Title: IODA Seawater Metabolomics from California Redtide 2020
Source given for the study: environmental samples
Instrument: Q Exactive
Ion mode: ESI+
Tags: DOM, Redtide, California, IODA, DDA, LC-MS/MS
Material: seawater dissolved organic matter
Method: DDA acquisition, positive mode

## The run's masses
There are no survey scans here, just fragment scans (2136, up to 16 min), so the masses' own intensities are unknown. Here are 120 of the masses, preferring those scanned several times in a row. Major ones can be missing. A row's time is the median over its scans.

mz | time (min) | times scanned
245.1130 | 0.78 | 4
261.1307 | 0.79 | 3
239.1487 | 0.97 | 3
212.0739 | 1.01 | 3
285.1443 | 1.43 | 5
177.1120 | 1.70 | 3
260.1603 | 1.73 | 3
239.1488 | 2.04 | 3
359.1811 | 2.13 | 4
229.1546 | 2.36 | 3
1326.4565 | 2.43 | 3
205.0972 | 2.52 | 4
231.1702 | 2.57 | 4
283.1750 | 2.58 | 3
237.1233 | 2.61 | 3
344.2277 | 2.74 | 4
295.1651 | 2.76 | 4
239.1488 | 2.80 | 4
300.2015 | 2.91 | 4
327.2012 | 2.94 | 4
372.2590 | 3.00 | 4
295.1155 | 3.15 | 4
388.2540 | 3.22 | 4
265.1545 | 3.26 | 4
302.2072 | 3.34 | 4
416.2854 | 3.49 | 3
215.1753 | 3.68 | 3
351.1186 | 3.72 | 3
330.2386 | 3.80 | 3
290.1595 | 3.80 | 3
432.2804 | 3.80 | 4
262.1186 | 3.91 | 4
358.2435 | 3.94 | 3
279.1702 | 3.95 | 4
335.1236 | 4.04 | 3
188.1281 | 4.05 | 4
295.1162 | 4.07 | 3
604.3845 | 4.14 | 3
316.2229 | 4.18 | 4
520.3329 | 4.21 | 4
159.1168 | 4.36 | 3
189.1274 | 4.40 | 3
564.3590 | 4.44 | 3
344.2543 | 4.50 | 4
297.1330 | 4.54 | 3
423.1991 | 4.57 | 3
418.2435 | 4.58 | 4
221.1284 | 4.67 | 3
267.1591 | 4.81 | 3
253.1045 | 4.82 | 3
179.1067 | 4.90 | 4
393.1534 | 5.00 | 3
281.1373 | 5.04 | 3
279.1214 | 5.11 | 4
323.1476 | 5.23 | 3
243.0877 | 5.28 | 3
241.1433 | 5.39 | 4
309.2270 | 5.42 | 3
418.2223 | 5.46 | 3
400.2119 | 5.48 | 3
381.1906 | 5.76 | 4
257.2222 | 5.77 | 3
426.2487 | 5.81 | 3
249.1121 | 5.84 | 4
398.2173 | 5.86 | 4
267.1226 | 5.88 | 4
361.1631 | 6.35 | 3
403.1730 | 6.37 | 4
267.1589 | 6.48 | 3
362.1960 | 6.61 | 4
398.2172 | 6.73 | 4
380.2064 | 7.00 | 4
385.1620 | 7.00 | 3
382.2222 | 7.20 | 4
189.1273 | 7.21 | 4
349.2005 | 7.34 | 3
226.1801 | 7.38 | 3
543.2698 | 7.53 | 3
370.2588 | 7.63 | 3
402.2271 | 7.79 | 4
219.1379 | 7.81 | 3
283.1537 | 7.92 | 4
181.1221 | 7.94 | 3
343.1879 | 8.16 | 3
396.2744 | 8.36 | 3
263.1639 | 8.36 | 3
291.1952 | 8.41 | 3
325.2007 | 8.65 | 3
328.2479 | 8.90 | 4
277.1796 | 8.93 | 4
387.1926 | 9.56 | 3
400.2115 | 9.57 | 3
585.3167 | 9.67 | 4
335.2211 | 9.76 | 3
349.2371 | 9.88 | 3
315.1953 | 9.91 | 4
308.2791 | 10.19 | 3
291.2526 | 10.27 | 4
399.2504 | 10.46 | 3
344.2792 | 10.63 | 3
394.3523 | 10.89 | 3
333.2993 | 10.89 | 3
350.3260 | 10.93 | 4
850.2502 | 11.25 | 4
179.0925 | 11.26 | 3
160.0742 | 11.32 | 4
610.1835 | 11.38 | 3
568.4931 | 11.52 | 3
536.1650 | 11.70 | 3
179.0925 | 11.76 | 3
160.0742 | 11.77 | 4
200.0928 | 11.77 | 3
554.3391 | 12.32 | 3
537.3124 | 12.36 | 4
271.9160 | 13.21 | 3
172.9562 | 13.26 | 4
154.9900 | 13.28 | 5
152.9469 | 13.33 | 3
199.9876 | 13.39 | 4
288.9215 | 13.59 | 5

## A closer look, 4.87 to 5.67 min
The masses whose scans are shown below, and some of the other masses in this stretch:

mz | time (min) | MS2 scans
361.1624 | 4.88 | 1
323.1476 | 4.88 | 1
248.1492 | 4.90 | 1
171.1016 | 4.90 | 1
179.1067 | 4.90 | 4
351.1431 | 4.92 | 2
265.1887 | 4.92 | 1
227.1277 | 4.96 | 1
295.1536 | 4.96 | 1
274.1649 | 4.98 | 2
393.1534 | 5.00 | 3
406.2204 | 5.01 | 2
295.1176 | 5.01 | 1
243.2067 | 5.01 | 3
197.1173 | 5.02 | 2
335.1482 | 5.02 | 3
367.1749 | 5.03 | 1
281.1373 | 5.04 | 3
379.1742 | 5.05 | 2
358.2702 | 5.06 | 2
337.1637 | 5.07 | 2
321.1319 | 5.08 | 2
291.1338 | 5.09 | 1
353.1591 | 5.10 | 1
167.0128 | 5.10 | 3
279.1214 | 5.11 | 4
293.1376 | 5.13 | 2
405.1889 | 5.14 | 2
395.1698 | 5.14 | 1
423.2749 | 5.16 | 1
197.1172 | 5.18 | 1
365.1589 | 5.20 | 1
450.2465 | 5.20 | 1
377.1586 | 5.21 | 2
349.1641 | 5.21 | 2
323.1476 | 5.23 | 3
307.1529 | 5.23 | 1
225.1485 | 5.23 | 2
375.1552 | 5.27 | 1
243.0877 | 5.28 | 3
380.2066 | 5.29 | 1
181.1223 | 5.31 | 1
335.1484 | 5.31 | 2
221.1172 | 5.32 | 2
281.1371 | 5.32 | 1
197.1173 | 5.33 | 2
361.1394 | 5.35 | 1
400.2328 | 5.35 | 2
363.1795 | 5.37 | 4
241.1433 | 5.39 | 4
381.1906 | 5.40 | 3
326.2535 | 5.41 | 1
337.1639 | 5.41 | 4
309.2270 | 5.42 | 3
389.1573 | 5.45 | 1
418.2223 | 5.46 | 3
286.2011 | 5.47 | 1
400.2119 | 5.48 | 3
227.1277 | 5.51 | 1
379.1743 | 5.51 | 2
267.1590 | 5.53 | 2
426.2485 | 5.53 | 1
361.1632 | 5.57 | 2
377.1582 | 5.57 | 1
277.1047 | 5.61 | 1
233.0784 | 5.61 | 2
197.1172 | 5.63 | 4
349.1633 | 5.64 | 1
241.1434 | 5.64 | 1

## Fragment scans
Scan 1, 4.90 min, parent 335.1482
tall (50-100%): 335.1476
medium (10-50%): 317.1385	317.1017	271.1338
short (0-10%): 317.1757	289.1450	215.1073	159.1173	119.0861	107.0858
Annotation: Composition C18H23O6+; not identified further. Estimated probability 0.98.
Peak assignments: 335.1476 precursor | 317.1385 C18H21O5+ loss of H2O | 289.1450 C17H21O4+ loss of CH2O2 | 271.1338 C17H19O3+ loss of CH2O2 + H2O | 215.1073 C14H15O2+ | 159.1173 C12H15+ | 119.0861 C9H11+ | 107.0858 C8H11+

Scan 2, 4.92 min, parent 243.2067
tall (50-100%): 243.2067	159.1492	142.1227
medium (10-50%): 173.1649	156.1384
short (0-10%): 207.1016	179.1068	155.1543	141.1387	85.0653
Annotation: C13H27N2O2+; most likely C13H26N2O2 as [M+H]+. No structure assigned. Estimated probability 0.98.
Structure candidates for C13H26N2O2 [M+H]+, most likely first: N-[4-(butanoylamino)butyl]-3-methylbutanamide, CCCC(=O)NCCCCNC(=O)CC(C)C: 28% | CCCCC(=O)NCCCCNC(=O)CCC (in silico): 3% | none of these: 69%
Peak assignments: 243.2067 precursor | 173.1649 C9H21N2O+ loss of C4H6O | 159.1492 C8H19N2O+ loss of C5H8O | 156.1384 C9H18NO+ loss of C4H9NO | 142.1227 C8H16NO+

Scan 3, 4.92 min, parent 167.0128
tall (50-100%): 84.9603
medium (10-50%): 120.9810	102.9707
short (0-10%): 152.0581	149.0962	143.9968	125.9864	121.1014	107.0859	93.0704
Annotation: Reads as inorganic or metal-containing ion. Estimated probability 0.80.

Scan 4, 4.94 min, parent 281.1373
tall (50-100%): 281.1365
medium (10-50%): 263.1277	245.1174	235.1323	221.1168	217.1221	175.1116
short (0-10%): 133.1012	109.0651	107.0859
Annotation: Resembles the [M+H-H2O]+ spectrum of artemisinin (CC1CCC2C(C)C(=O)OC3OC4(C)CCC1C32OO4, m/z 265.1434); the precursor differs by +O. That gives C15H21O5+. The formula is firmer than the structure.
Peak assignments: 281.1365 precursor | 263.1277 C15H19O4+ loss of H2O | 245.1174 C15H17O3+ loss of 2 H2O | 235.1323 C14H19O3+ loss of CH2O2 | 221.1168 C13H17O3+ loss of C2H4O2 | 217.1221 C14H17O2+ loss of CH2O2 + H2O | 175.1116 C12H15O+ | 109.0651 C7H9O+ | 107.0859 C8H11+

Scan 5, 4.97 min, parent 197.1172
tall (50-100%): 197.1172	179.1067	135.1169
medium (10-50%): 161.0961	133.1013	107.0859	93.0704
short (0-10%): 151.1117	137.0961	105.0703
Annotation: C11H16O3, seen as [M+H]+. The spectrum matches Loliolide, CC1(C)CC(O)CC2(C)OC(=O)C=C12 (MSI level 2).
Peak assignments: 197.1172 precursor | 179.1067 C11H15O2+ loss of H2O | 161.0961 C11H13O+ loss of 2 H2O | 151.1117 C10H15O+ loss of CH2O2 | 137.0961 C9H13O+ loss of C2H4O2 | 135.1169 C10H15+ loss of CH2O3 | 107.0859 C8H11+ loss of C3H6O3 | 105.0703 C8H9+ loss of C3H8O3 | 93.0704 C7H9+

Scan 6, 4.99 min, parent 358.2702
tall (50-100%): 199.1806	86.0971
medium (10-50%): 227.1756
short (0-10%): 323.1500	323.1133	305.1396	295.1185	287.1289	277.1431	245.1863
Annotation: C18H36N3O4+; most likely C18H35N3O4 as [M+H]+. No structure assigned. Estimated probability 0.98.
Peak assignments: 245.1863 C12H25N2O3+ | 227.1756 C12H23N2O2+ | 199.1806 C11H23N2O+ | 86.0971 C5H12N+

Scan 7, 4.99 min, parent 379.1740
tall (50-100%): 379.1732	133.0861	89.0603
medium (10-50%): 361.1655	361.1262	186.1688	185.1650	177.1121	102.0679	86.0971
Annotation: Neutral losses: H2O to 361.1655. By mass alone: 89.0603 C4H9O2+, 86.0971 C5H12N+. Formula: undetermined. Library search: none.

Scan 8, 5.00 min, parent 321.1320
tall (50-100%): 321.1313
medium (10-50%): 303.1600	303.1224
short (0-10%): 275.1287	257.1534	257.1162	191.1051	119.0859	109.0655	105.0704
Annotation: Neutral losses: H2O to 303.1224, CH2O2 + H2O to 257.1162. By mass alone: 119.0859 C9H11+, 109.0655 C7H9O+, 105.0704 C8H9+. Formula: undetermined. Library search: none.

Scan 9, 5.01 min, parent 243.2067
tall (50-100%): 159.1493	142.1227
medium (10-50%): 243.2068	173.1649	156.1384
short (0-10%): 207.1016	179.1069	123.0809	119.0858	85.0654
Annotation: C13H27N2O2+; most likely C13H26N2O2 as [M+H]+. No structure assigned. Estimated probability 0.99.
Structure candidates for C13H26N2O2 [M+H]+, most likely first: N-[4-(butanoylamino)butyl]-3-methylbutanamide, CCCC(=O)NCCCCNC(=O)CC(C)C: 28% | CCCCC(=O)NCCCCNC(=O)CCC (in silico): 3% | none of these: 69%
Peak assignments: 243.2068 precursor | 173.1649 C9H21N2O+ loss of C4H6O | 159.1493 C8H19N2O+ loss of C5H8O | 156.1384 C9H18NO+ loss of C4H9NO | 142.1227 C8H16NO+ | 85.0654 C5H9O+

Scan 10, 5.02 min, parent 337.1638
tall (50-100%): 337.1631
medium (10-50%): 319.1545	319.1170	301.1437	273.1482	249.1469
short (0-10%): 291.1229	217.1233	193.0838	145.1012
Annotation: Neutral losses: H2O to 319.1545, 2 H2O to 301.1437, C2H6O to 291.1229, CH2O2 + H2O to 273.1482. Formula: undetermined. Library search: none.

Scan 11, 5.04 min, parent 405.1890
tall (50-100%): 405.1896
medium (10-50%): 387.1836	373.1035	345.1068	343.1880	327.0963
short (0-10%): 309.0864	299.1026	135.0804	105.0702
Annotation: Best ion formula, uncertain: C20H30NaO7+. This scan alone may not settle the call. Estimated probability 0.71.
Peak assignments: 405.1896 precursor | 343.1880 C19H28NaO4+ loss of CH2O3 | 105.0702 C8H9+

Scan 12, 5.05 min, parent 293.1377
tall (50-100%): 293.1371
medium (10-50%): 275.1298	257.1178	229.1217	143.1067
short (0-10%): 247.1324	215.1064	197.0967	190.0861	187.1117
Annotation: Neutral losses: 2 H2O to 257.1178, CH2O2 to 247.1324, CH2O2 + H2O to 229.1217. By mass alone: 143.1067 C8H15O2+. Formula: undetermined. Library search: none.

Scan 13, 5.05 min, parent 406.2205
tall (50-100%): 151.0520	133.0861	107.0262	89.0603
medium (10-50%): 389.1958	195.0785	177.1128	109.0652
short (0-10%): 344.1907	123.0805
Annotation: Tentatively OCCOCCOCCOCCOCCOCCOCCOCCCl (C16H33ClO8, [M+NH4]+). Estimated probability 0.65.
Structure candidates for C16H33ClO8 [M+NH4]+, most likely first: OCCOCCOCCOCCOCCOCCOCCOCCCl: 65% | none of these: 35%
Peak assignments: 389.1958 C16H34ClO8+ loss of NH3 | 195.0785 C8H16ClO3+ | 177.1128 C8H17O4+ | 151.0520 C6H12ClO2+ | 109.0652 C7H9O+ | 107.0262 C4H8ClO+ | 89.0603 C4H9O2+

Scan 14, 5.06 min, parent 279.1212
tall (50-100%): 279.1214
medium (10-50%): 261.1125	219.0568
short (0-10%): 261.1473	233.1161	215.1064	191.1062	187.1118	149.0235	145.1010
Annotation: C13H20NaO5+; most likely C13H20O5 as [M+Na]+. No structure assigned. This ion alone may not settle the call. Estimated probability 0.81.
Peak assignments: 279.1214 precursor | 233.1161 C12H18NaO3+ loss of CH2O2 | 191.1062 C12H15O2+ | 187.1118 C13H15O+ | 149.0235 C8H5O3+

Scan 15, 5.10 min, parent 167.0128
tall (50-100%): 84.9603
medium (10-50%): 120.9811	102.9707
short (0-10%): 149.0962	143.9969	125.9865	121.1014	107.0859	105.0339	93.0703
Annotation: Reads as inorganic or metal-containing ion. Estimated probability 0.80.

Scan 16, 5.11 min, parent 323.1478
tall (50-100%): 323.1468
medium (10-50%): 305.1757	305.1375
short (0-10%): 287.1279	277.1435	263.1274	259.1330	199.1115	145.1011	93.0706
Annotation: Neutral losses: H2O to 305.1375, 2 H2O to 287.1279, CH2O2 to 277.1435, CH2O2 + H2O to 259.1330. By mass alone: 93.0706 C7H9+. Formula: undetermined. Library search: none.

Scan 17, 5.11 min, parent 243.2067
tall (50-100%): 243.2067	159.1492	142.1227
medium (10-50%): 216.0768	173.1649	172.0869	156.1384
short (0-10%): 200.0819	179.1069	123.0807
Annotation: C13H27N2O2+; most likely C13H26N2O2 as [M+H]+. No structure assigned. Estimated probability 0.81.
Structure candidates for C13H26N2O2 [M+H]+, most likely first: N-[4-(butanoylamino)butyl]-3-methylbutanamide, CCCC(=O)NCCCCNC(=O)CC(C)C: 24% | CCCCC(=O)NCCCCNC(=O)CCC (in silico): 4% | none of these: 72%
Peak assignments: 243.2067 precursor | 173.1649 C9H21N2O+ loss of C4H6O | 159.1492 C8H19N2O+ loss of C5H8O | 156.1384 C9H18NO+ loss of C4H9NO | 142.1227 C8H16NO+

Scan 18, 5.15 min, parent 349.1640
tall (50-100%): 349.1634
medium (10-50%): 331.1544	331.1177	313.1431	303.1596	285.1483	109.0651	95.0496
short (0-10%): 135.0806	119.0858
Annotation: C19H25O6+; most likely C19H24O6 as [M+H]+. No structure assigned. Estimated probability 0.82.
Peak assignments: 349.1634 precursor | 331.1544 C19H23O5+ loss of H2O | 313.1431 C19H21O4+ loss of 2 H2O | 303.1596 C18H23O4+ loss of CH2O2 | 285.1483 C18H21O3+ loss of CH2O2 + H2O | 119.0858 C9H11+ | 109.0651 C7H9O+ | 95.0496 C6H7O+

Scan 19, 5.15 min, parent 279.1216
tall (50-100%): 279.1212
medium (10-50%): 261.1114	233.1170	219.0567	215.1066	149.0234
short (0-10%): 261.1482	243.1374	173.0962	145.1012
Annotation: Neutral losses: H2O to 261.1114, CH2O2 to 233.1170, CH2O2 + H2O to 215.1066. Formula: undetermined. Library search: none.

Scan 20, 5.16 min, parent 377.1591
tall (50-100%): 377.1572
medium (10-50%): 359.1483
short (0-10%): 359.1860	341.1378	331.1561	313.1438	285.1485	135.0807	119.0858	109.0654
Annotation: Neutral losses: 2 H2O to 341.1378, CH2O2 + H2O to 313.1438. By mass alone: 119.0858 C9H11+, 109.0654 C7H9O+. Formula: undetermined. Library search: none.

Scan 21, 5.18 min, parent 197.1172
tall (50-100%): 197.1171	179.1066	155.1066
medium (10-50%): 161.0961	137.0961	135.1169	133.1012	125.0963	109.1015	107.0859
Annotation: Tentatively Loliolide, CC1(C)CC(O)CC2(C)OC(=O)C=C12 (C11H16O3, [M+H]+). Estimated probability 0.54.
Structure candidates for C11H16O3 [M+H]+, most likely first: Loliolide, CC1(C)CC(O)CC2(C)OC(=O)C=C12: 54% | 2-acetyl-4,4,6-trimethylcyclohexane-1,3-dione, CC(=O)C1C(=O)C(C)CC(C)(C)C1=O: 3% | none of these: 43%
Peak assignments: 197.1171 precursor | 179.1066 C11H15O2+ loss of H2O | 161.0961 C11H13O+ loss of 2 H2O | 155.1066 C9H15O2+ loss of C2H2O | 137.0961 C9H13O+ loss of C2H4O2 | 135.1169 C10H15+ loss of CH2O3 | 125.0963 C8H13O+ loss of C3H4O2 | 109.1015 C8H13+ loss of C3H4O3 | 107.0859 C8H11+ loss of C3H6O3

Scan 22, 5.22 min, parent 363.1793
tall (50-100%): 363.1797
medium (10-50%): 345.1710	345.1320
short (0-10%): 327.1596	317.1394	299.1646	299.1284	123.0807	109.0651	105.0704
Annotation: C20H27O6+; most likely C20H26O6 as [M+H]+. No structure assigned. Estimated probability 0.84.
Peak assignments: 363.1797 precursor | 345.1710 C20H25O5+ loss of H2O | 327.1596 C20H23O4+ loss of 2 H2O | 317.1394 C18H21O5+ loss of C2H6O | 299.1646 C19H23O3+ loss of CH2O2 + H2O | 299.1284 C18H19O4+ | 109.0651 C7H9O+ | 105.0704 C8H9+

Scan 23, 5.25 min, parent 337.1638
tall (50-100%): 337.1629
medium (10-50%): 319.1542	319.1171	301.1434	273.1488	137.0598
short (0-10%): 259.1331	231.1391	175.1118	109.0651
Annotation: Neutral losses: H2O to 319.1542, 2 H2O to 301.1434, CH2O2 + H2O to 273.1488, C6H10O5 to 175.1118. By mass alone: 109.0651 C7H9O+. Formula: undetermined. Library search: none.

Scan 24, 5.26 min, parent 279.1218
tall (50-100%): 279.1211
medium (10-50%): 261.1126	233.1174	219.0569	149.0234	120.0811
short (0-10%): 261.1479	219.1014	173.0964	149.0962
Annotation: Neutral losses: H2O to 261.1126, CH2O2 to 233.1174, C2H4O2 to 219.1014. By mass alone: 149.0962 C10H13O+, 120.0811 C8H10N+. Formula: undetermined. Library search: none.

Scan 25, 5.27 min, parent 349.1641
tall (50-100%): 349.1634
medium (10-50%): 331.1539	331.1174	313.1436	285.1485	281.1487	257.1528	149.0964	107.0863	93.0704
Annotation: C19H25O6+; most likely C19H24O6 as [M+H]+. No structure assigned. Estimated probability 0.82.
Peak assignments: 349.1634 precursor | 331.1539 C19H23O5+ loss of H2O | 313.1436 C19H21O4+ loss of 2 H2O | 285.1485 C18H21O3+ loss of CH2O2 + H2O | 149.0964 C10H13O+ | 107.0863 C8H11+ | 93.0704 C7H9+

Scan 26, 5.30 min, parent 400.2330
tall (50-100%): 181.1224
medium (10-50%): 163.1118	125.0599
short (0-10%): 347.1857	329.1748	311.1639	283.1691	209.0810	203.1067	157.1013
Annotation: C20H34NO7+; most likely C20H30O7 as [M+NH4]+. No structure assigned. This scan alone may not settle the call. Estimated probability 0.72.
Peak assignments: 347.1857 C20H27O5+ loss of 2 H2O + NH3 | 329.1748 C20H25O4+ | 311.1639 C20H23O3+ | 283.1691 C19H23O2+ | 209.0810 C11H13O4+ | 203.1067 C13H15O2+ | 181.1224 C11H17O2+ | 163.1118 C11H15O+ | 157.1013 C12H13+ | 125.0599 C7H9O2+

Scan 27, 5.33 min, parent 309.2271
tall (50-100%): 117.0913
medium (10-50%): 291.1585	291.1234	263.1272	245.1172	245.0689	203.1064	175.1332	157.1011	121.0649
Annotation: [M+H]+ of C15H32O6; a weak lead is PPG (5), CC(O)COC(C)COC(C)COC(C)COC(C)CO or something close to it. Estimated probability 0.54.
Peak assignments: 175.1332 C9H19O3+ | 157.1011 C12H13+ | 121.0649 C8H9O+ | 117.0913 C6H13O2+

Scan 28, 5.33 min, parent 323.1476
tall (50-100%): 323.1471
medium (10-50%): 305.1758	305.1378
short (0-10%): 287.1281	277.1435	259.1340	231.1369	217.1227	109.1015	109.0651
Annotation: Neutral losses: H2O to 305.1378, 2 H2O to 287.1281, CH2O2 to 277.1435. By mass alone: 109.1015 C8H13+, 109.0651 C7H9O+. Formula: undetermined. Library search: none.

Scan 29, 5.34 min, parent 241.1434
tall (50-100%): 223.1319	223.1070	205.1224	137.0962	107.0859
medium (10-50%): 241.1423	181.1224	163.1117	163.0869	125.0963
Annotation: C13H21O4+; most likely C13H20O4 as [M+H]+. No structure assigned. Estimated probability 0.76.
Peak assignments: 241.1423 precursor | 205.1224 C13H17O2+ loss of 2 H2O | 181.1224 C11H17O2+ loss of C2H4O2 | 163.1117 C11H15O+ loss of C2H6O3 | 137.0962 C9H13O+ | 125.0963 C8H13O+ | 107.0859 C8H11+

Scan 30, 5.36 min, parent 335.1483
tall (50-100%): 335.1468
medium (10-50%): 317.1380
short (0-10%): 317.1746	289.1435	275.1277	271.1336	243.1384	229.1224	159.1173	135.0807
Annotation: Neutral losses: H2O to 317.1380, CH2O2 to 289.1435, C2H4O2 to 275.1277, CH2O2 + H2O to 271.1336. By mass alone: 159.1173 C12H15+. Formula: undetermined. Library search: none.

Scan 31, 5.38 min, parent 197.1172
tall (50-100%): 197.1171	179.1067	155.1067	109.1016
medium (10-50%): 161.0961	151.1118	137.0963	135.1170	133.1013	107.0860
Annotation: Tentatively Loliolide, CC1(C)CC(O)CC2(C)OC(=O)C=C12 (C11H16O3, [M+H]+). Estimated probability 0.54.
Structure candidates for C11H16O3 [M+H]+, most likely first: Loliolide, CC1(C)CC(O)CC2(C)OC(=O)C=C12: 54% | 2-acetyl-4,4,6-trimethylcyclohexane-1,3-dione, CC(=O)C1C(=O)C(C)CC(C)(C)C1=O: 3% | none of these: 43%
Peak assignments: 197.1171 precursor | 179.1067 C11H15O2+ loss of H2O | 161.0961 C11H13O+ loss of 2 H2O | 155.1067 C9H15O2+ loss of C2H2O | 151.1118 C10H15O+ loss of CH2O2 | 137.0963 C9H13O+ loss of C2H4O2 | 135.1170 C10H15+ loss of CH2O3 | 109.1016 C8H13+ loss of C3H4O3 | 107.0860 C8H11+ loss of C3H6O3

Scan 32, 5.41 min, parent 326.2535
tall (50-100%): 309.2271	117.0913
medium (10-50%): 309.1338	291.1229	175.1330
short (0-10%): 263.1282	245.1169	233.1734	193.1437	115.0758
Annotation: Elutes with scan 27, and together they fit one molecule, C15H32O6, as [M+H]+ there and [M+NH4]+ here. The ion is then C15H36NO6+.
Peak assignments: 309.2271 C15H33O6+ loss of NH3 | 193.1437 C9H21O4+ | 175.1330 C9H19O3+ | 117.0913 C6H13O2+ | 115.0758 C6H11O2+

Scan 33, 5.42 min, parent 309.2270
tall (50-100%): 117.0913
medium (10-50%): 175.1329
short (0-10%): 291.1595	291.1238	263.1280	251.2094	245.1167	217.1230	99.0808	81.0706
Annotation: [M+H]+ of C15H32O6; a weak lead is PPG (5), CC(O)COC(C)COC(C)COC(C)COC(C)CO or something close to it. Estimated probability 0.58.
Structure candidates for C15H32O6 [M+H]+, most likely first: PPG (5), CC(O)COC(C)COC(C)COC(C)COC(C)CO: 21% | CC(O)COC(C)COCC(C)OCC(C)OCC(C)O: 8% | CC(O)COCC(C)OC(C)COCC(C)OC(C)CO: 3% | none of these: 68%
Peak assignments: 175.1329 C9H19O3+ | 117.0913 C6H13O2+ | 99.0808 C6H11O+ | 81.0706 C6H9+

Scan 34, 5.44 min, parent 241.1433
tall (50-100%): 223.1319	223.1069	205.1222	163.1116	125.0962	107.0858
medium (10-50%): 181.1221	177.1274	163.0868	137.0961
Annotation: C13H21O4+; most likely C13H20O4 as [M+H]+. No structure assigned. Estimated probability 0.79.
Peak assignments: 205.1222 C13H17O2+ loss of 2 H2O | 181.1221 C11H17O2+ loss of C2H4O2 | 177.1274 C12H17O+ loss of CH2O2 + H2O | 163.1116 C11H15O+ loss of C2H6O3 | 137.0961 C9H13O+ | 125.0962 C8H13O+ | 107.0858 C8H11+

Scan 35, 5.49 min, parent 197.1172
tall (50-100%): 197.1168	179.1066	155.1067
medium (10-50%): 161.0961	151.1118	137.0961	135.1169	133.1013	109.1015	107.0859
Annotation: Tentatively Loliolide, CC1(C)CC(O)CC2(C)OC(=O)C=C12 (C11H16O3, [M+H]+). Estimated probability 0.54.
Structure candidates for C11H16O3 [M+H]+, most likely first: Loliolide, CC1(C)CC(O)CC2(C)OC(=O)C=C12: 54% | 2-acetyl-4,4,6-trimethylcyclohexane-1,3-dione, CC(=O)C1C(=O)C(C)CC(C)(C)C1=O: 3% | none of these: 43%
Peak assignments: 197.1168 precursor | 179.1066 C11H15O2+ loss of H2O | 161.0961 C11H13O+ loss of 2 H2O | 155.1067 C9H15O2+ loss of C2H2O | 151.1118 C10H15O+ loss of CH2O2 | 137.0961 C9H13O+ loss of C2H4O2 | 135.1169 C10H15+ loss of CH2O3 | 109.1015 C8H13+ loss of C3H4O3 | 107.0859 C8H11+ loss of C3H6O3

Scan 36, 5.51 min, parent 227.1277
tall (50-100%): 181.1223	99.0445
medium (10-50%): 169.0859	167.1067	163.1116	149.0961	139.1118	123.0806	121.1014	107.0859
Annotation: C12H19O4+; most likely C12H18O4 as [M+H]+. No structure assigned. Estimated probability 0.85.
Peak assignments: 181.1223 C11H17O2+ loss of CH2O2 | 169.0859 C9H13O3+ loss of C3H6O | 167.1067 C10H15O2+ loss of C2H4O2 | 163.1116 C11H15O+ loss of CH2O2 + H2O | 149.0961 C10H13O+ loss of C2H6O3 | 139.1118 C9H15O+ loss of C3H4O3 | 107.0859 C8H11+ | 99.0445 C5H7O2+

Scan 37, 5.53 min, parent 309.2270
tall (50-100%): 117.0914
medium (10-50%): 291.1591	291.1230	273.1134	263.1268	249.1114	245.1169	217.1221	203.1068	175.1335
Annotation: C15H33O6+; most likely C15H32O6 as [M+H]+. No structure assigned. Estimated probability 0.95.
Peak assignments: 175.1335 C9H19O3+ | 117.0914 C6H13O2+

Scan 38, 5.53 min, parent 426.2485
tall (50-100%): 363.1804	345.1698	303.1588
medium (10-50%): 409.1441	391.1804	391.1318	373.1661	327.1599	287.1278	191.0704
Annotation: C22H36NO7+; most likely C22H32O7 as [M+NH4]+. No structure assigned. Estimated probability 0.77.
Peak assignments: 363.1804 C20H27O6+ | 345.1698 C20H25O5+ | 327.1599 C20H23O4+ | 191.0704 C11H11O3+

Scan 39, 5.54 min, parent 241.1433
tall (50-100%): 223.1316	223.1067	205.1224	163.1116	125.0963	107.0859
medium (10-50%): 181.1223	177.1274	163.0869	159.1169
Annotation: C13H21O4+; most likely C13H20O4 as [M+H]+. No structure assigned. Estimated probability 0.79.
Peak assignments: 205.1224 C13H17O2+ loss of 2 H2O | 181.1223 C11H17O2+ loss of C2H4O2 | 177.1274 C12H17O+ loss of CH2O2 + H2O | 163.1116 C11H15O+ loss of C2H6O3 | 159.1169 C12H15+ | 125.0963 C8H13O+ | 107.0859 C8H11+

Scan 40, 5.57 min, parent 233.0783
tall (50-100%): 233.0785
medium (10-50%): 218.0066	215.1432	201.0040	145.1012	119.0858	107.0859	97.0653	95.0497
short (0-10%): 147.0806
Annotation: Composition C11H14NaO4+; not identified further. This ion alone may not settle the call. Estimated probability 0.96.
Peak assignments: 233.0785 precursor | 147.0806 C10H11O+ loss of CH3NaO3 | 119.0858 C9H11+ | 107.0859 C8H11+ | 97.0653 C6H9O+ | 95.0497 C6H7O+

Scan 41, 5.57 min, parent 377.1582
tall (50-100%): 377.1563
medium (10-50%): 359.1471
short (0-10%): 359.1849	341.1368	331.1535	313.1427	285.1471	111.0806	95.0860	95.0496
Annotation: Neutral losses: 2 H2O to 341.1368, CH2O2 to 331.1535, CH2O2 + H2O to 313.1427. By mass alone: 111.0806 C7H11O+, 95.0860 C7H11+, 95.0496 C6H7O+. Tentative formulas, best first: C15H30KO8+ 0.15; C19H22N4NaO3+ 0.09. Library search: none.

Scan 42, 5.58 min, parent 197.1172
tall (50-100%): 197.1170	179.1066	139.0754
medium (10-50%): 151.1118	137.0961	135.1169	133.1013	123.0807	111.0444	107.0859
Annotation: Composition C11H17O3+; not identified further. Estimated probability 0.99.
Peak assignments: 197.1170 precursor | 179.1066 C11H15O2+ loss of H2O | 151.1118 C10H15O+ loss of CH2O2 | 139.0754 C8H11O2+ loss of C3H6O | 137.0961 C9H13O+ loss of C2H4O2 | 135.1169 C10H15+ loss of CH2O3 | 111.0444 C6H7O2+ loss of C5H10O | 107.0859 C8H11+ loss of C3H6O3

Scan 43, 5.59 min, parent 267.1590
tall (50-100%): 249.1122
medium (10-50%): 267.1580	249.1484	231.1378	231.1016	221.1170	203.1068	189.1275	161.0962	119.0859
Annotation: Composition C15H23O4+; not identified further. Estimated probability 1.00.
Peak assignments: 267.1580 precursor | 249.1484 C15H21O3+ loss of H2O | 231.1378 C15H19O2+ loss of 2 H2O | 221.1170 C13H17O3+ loss of C2H6O | 203.1068 C13H15O2+ | 189.1275 C13H17O+ loss of C2H6O3 | 161.0962 C11H13O+ | 119.0859 C9H11+

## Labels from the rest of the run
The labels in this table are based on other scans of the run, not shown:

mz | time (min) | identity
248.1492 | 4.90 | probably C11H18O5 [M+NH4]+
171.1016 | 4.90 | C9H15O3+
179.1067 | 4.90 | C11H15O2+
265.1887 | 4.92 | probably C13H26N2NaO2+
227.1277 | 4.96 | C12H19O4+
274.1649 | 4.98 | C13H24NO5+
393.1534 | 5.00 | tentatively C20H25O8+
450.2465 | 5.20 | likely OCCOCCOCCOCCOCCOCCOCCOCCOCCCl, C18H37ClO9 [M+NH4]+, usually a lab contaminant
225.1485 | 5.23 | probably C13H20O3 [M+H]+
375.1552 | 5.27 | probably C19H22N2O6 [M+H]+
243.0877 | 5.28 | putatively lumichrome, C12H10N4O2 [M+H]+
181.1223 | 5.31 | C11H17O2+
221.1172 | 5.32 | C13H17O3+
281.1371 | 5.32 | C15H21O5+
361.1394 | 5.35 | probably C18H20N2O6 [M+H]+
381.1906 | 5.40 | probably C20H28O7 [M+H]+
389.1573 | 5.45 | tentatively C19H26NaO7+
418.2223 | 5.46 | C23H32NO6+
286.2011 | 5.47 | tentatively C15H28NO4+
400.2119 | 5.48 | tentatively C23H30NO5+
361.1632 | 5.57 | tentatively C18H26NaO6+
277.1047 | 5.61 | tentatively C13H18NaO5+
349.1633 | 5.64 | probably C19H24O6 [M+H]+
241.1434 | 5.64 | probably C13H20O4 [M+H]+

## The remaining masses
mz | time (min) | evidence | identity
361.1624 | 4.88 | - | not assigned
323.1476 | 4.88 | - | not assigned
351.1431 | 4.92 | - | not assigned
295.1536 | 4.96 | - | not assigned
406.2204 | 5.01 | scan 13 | tentatively OCCOCCOCCOCCOCCOCCOCCOCCCl, C16H33ClO8 [M+NH4]+, usually a lab contaminant
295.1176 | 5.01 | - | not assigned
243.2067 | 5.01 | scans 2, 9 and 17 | probably C13H26N2O2 [M+H]+
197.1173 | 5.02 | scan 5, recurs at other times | putatively Loliolide, C11H16O3 [M+H]+ (perhaps background, or a peak's tail)
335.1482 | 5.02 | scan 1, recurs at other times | C18H23O6+ (perhaps background, or a peak's tail)
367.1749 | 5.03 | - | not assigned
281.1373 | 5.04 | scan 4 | C15H21O5+
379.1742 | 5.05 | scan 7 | not assigned
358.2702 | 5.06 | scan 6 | probably C18H35N3O4 [M+H]+
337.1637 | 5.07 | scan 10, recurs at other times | not assigned (perhaps background, or a peak's tail)
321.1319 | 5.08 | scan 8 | not assigned
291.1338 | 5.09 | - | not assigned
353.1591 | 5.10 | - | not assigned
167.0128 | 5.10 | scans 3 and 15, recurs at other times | probably an inorganic or metal-containing ion (perhaps background, or a peak's tail)
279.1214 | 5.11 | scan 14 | probably C13H20O5 [M+Na]+
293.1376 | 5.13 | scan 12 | not assigned
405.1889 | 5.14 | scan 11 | tentatively C20H30NaO7+
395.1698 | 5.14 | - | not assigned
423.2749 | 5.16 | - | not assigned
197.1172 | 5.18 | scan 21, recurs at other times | tentatively Loliolide, C11H16O3 [M+H]+ (perhaps background, or a peak's tail)
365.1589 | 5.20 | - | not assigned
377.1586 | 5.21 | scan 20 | not assigned
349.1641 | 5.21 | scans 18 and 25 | probably C19H24O6 [M+H]+
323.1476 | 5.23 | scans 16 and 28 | not assigned
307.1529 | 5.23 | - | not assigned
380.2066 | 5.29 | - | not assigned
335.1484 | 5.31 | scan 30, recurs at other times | not assigned (perhaps background, or a peak's tail)
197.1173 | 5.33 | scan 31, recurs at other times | tentatively Loliolide, C11H16O3 [M+H]+ (perhaps background, or a peak's tail)
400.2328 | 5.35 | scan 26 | probably C20H30O7 [M+NH4]+
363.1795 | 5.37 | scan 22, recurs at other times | probably C20H26O6 [M+H]+ (perhaps background, or a peak's tail)
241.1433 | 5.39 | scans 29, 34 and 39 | probably C13H20O4 [M+H]+
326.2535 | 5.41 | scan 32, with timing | probably [M+NH4]+ of the molecule that gives 309.2270 (tentatively PPG (5) or an isomer), usually a lab contaminant
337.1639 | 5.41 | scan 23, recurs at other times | not assigned (perhaps background, or a peak's tail)
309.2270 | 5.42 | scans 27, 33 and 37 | tentatively PPG (5) or an isomer, C15H32O6 [M+H]+, usually a lab contaminant
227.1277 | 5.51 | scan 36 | probably C12H18O4 [M+H]+
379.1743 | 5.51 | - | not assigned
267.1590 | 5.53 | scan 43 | C15H23O4+
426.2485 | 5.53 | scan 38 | probably C22H32O7 [M+NH4]+
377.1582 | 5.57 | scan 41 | not assigned
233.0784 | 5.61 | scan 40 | probably C11H14NaO4+
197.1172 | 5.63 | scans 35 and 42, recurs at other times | tentatively Loliolide, C11H16O3 [M+H]+ (perhaps background, or a peak's tail)

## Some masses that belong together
- At 5.42 min, 2 masses probably come from one molecule, tentatively PPG (5) or an isomer (C15H32O6), usually a lab contaminant: 309.2270 [M+H]+ and 326.2535 [M+NH4]+.